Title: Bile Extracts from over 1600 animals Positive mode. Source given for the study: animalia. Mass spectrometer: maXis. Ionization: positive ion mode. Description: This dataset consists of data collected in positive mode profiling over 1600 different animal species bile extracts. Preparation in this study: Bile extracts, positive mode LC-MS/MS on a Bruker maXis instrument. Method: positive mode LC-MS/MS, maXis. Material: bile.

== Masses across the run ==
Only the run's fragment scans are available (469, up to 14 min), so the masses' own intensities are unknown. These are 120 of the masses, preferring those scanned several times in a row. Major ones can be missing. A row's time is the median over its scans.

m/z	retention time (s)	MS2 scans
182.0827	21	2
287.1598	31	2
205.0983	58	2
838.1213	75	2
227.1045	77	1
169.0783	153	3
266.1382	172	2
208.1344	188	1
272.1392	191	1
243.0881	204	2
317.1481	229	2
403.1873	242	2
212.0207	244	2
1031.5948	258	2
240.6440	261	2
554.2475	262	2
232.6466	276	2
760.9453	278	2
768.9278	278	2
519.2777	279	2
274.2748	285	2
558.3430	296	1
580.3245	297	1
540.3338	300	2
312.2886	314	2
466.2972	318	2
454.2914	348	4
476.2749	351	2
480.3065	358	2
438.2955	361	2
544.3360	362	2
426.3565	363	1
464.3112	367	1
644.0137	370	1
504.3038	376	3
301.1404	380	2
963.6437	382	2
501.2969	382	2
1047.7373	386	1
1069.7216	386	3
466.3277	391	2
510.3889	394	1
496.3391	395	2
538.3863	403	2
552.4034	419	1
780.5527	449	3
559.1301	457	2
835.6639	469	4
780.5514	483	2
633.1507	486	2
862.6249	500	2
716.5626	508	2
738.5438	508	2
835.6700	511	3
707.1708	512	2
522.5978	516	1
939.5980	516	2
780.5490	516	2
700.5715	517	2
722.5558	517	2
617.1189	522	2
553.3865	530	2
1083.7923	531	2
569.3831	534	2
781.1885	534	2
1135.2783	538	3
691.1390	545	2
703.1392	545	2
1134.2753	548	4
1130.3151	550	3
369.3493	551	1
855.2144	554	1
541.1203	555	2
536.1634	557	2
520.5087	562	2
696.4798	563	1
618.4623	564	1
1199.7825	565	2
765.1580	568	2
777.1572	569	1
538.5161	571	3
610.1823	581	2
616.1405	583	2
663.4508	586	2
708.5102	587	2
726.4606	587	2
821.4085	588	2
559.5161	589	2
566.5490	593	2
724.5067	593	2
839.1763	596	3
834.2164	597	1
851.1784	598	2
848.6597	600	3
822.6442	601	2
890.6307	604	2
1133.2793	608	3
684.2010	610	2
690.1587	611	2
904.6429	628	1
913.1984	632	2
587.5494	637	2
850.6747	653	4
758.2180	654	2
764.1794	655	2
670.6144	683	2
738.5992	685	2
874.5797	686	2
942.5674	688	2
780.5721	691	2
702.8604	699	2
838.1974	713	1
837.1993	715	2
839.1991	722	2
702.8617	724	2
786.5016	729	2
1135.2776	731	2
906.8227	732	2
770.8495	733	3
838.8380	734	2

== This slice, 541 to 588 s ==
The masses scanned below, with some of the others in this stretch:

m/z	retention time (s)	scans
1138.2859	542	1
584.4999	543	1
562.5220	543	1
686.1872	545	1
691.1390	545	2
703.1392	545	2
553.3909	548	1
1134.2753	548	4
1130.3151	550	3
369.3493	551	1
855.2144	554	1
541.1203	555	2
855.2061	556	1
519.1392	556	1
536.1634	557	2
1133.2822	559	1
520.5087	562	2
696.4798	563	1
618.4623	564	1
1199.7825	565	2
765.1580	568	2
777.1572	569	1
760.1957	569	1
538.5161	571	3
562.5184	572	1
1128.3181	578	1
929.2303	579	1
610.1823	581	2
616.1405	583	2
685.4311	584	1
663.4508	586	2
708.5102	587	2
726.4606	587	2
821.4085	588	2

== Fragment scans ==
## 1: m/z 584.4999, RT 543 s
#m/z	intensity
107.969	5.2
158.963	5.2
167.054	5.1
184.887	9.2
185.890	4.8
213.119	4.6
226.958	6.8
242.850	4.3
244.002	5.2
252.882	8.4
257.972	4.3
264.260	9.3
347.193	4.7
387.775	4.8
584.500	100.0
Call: Ion formula probably C38H66NO3+. This scan alone may not settle the call.

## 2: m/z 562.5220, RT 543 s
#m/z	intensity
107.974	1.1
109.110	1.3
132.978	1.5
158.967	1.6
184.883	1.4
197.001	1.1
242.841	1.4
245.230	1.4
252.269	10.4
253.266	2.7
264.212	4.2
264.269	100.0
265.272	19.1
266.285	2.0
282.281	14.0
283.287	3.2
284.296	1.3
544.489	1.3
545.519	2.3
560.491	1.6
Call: Fragments are those of a ceramide. Mass fits Cer 18:1;O2/18:2, C36H67NO3, as [M+H]+. Double-bond positions are not determined.
Peak assignments:
  252.269: C17H34N+
  264.269: C18H34N+
  282.281: C18H36NO+

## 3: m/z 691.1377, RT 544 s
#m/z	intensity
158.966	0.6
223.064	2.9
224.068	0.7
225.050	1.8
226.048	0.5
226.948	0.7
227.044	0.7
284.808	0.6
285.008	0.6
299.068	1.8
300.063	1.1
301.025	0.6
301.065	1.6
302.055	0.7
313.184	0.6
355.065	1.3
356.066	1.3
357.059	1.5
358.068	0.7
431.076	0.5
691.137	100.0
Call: Likely inorganic or metal-containing ion. This scan alone may not settle the call. Confidence 0.74.

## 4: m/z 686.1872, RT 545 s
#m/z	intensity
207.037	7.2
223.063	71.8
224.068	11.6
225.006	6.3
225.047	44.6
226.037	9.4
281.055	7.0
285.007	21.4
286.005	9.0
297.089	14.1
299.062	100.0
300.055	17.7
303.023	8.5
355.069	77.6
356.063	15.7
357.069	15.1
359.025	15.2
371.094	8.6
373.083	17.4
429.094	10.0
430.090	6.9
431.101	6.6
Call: Likely siloxane background ion. Confidence 0.95.

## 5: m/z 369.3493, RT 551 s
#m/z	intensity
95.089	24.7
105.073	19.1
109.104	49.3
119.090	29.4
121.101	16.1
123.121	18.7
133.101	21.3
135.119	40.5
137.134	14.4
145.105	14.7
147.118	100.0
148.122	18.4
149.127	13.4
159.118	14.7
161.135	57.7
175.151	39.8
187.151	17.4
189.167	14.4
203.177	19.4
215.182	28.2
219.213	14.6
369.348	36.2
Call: [M+H-H2O]+ of C27H46O; probably Cholesterol, CC(C)CCCC(C)C1CCC2C3CC=C4CC(O)CCC4(C)C3CCC12C or a near isomer. Much of the strong signal is not assigned to this ion.

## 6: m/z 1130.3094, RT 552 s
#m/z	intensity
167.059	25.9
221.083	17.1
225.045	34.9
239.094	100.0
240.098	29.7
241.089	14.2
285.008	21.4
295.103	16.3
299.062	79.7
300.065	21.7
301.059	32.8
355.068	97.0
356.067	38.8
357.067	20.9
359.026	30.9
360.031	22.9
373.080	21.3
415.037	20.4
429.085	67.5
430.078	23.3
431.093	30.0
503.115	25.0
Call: Likely siloxane background ion. Confidence 0.95.

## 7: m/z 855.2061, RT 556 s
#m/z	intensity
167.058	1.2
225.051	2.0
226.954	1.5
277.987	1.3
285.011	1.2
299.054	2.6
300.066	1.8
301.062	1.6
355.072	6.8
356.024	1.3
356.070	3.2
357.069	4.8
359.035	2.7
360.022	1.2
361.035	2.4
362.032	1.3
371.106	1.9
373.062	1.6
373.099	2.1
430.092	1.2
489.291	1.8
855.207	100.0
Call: Ion formula probably C42H40NaO18+. This scan alone may not settle the call. Confidence 0.73.
Peak assignments:
  225.051: C12H10NaO3+
  285.011: C7H9O12+
  855.207: precursor

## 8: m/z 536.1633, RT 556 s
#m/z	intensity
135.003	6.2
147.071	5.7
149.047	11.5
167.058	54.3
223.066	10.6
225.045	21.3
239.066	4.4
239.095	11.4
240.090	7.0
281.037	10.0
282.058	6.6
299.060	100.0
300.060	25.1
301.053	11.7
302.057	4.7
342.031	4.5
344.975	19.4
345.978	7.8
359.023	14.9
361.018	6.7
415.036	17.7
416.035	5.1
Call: Likely siloxane background ion. This scan alone may not settle the call. Confidence 0.93.

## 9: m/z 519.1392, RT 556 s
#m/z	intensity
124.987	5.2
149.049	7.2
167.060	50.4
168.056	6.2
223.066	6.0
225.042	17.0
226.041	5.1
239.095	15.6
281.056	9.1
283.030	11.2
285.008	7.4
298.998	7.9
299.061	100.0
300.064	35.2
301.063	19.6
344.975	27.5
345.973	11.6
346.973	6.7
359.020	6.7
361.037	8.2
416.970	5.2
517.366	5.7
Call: Likely siloxane background ion. Confidence 0.95.

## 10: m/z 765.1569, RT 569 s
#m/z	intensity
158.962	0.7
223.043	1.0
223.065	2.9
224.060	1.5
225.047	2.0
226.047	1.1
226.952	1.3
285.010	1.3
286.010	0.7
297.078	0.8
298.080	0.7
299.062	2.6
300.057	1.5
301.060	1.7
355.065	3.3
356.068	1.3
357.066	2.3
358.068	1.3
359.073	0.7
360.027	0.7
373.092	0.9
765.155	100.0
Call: Likely siloxane background ion. This scan alone may not settle the call. Confidence 0.93.

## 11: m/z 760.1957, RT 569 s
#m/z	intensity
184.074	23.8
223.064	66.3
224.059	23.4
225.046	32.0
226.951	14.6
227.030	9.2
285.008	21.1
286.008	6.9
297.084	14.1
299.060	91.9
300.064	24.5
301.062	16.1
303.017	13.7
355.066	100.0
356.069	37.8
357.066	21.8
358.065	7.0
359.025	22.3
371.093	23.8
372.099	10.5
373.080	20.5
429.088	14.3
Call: Likely siloxane background ion. Confidence 0.95.

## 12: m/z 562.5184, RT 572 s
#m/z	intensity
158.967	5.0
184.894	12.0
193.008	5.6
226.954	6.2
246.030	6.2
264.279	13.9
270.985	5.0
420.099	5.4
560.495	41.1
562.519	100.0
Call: The ion is C36H68NO3+. This scan alone may not settle the call.

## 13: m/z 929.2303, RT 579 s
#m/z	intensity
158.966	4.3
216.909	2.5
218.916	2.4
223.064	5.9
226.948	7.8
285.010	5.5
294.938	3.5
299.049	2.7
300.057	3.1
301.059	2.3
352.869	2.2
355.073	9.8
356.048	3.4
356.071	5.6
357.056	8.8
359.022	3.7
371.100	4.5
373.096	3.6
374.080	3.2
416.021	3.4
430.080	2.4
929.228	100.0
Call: Likely siloxane background ion. This scan alone may not settle the call. Confidence 0.91.

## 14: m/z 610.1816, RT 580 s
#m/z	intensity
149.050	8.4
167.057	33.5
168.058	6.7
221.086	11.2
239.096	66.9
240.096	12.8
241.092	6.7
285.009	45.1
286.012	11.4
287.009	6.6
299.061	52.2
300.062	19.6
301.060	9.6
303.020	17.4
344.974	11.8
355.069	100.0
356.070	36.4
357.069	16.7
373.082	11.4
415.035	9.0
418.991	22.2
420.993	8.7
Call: Likely siloxane background ion. This scan alone may not settle the call. Confidence 0.91.

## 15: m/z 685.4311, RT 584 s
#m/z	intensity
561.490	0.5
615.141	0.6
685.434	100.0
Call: Ion formula probably C42H63NaO4P+. Another ion of the same compound would help confirm this.

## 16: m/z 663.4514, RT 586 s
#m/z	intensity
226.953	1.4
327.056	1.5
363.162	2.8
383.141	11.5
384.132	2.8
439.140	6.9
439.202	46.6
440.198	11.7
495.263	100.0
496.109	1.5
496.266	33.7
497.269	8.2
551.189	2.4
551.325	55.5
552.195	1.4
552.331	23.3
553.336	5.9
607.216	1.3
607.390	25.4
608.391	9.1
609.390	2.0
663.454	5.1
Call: Tris(2,4-di-tert-butylphenyl)phosphate, C42H63O4P, [M+H]+, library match (level 2). SMILES CC(C)(C)c1ccc(OP(=O)(Oc2ccc(C(C)(C)C)cc2C(C)(C)C)Oc2ccc(C(C)(C)C)cc2C(C)(C)C)c(C(C)(C)C)c1. Compound class: Organic phosphoric acids and derivatives.
Peak assignments:
  383.141: C22H24O4P+
  439.202: C26H32O4P+
  495.263: C30H40O4P+
  551.325: C34H48O4P+
  607.390: C38H56O4P+ (loss of C4H8)
  663.454: precursor

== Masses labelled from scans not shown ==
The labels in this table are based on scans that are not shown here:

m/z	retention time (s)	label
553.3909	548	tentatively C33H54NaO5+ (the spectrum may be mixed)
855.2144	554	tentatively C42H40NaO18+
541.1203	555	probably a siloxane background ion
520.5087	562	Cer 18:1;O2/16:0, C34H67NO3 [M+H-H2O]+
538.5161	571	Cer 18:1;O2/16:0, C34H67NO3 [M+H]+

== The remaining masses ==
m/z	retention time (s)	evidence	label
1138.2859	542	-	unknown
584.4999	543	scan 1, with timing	tentatively C38H66NO3+, though it may just be [M+Na]+ of the molecule that gives 562.5220 (Cer 18:1;O2/18:2)
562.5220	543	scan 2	Cer 18:1;O2/18:2, C36H67NO3 [M+H]+
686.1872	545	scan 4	probably a siloxane background ion
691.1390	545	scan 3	probably an inorganic or metal-containing ion
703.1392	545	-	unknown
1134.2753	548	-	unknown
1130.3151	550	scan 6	probably a siloxane background ion
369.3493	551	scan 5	likely Cholesterol or an isomer, C27H46O [M+H-H2O]+ (the spectrum may be mixed)
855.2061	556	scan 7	tentatively C42H40NaO18+
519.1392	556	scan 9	probably a siloxane background ion
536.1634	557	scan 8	probably a siloxane background ion
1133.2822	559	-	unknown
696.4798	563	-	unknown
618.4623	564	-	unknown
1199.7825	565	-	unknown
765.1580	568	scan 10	probably a siloxane background ion
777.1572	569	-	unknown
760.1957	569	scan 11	probably a siloxane background ion
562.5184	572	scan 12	probably C36H68NO3+
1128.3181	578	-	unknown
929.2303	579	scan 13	probably a siloxane background ion
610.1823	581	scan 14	probably a siloxane background ion
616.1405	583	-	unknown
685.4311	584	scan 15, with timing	probably [M+Na]+ of the molecule that gives 663.4508 (putatively Tris(2,4-di-tert-butylphenyl)phosphate), usually a lab contaminant
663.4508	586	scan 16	putatively Tris(2,4-di-tert-butylphenyl)phosphate, C42H63O4P [M+H]+, usually a lab contaminant
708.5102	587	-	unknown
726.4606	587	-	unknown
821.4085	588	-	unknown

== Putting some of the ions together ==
- At 586 s, 2 masses probably come from one molecule, putatively Tris(2,4-di-tert-butylphenyl)phosphate (C42H63O4P), usually a lab contaminant: 663.4508 [M+H]+ and 685.4311 [M+Na]+.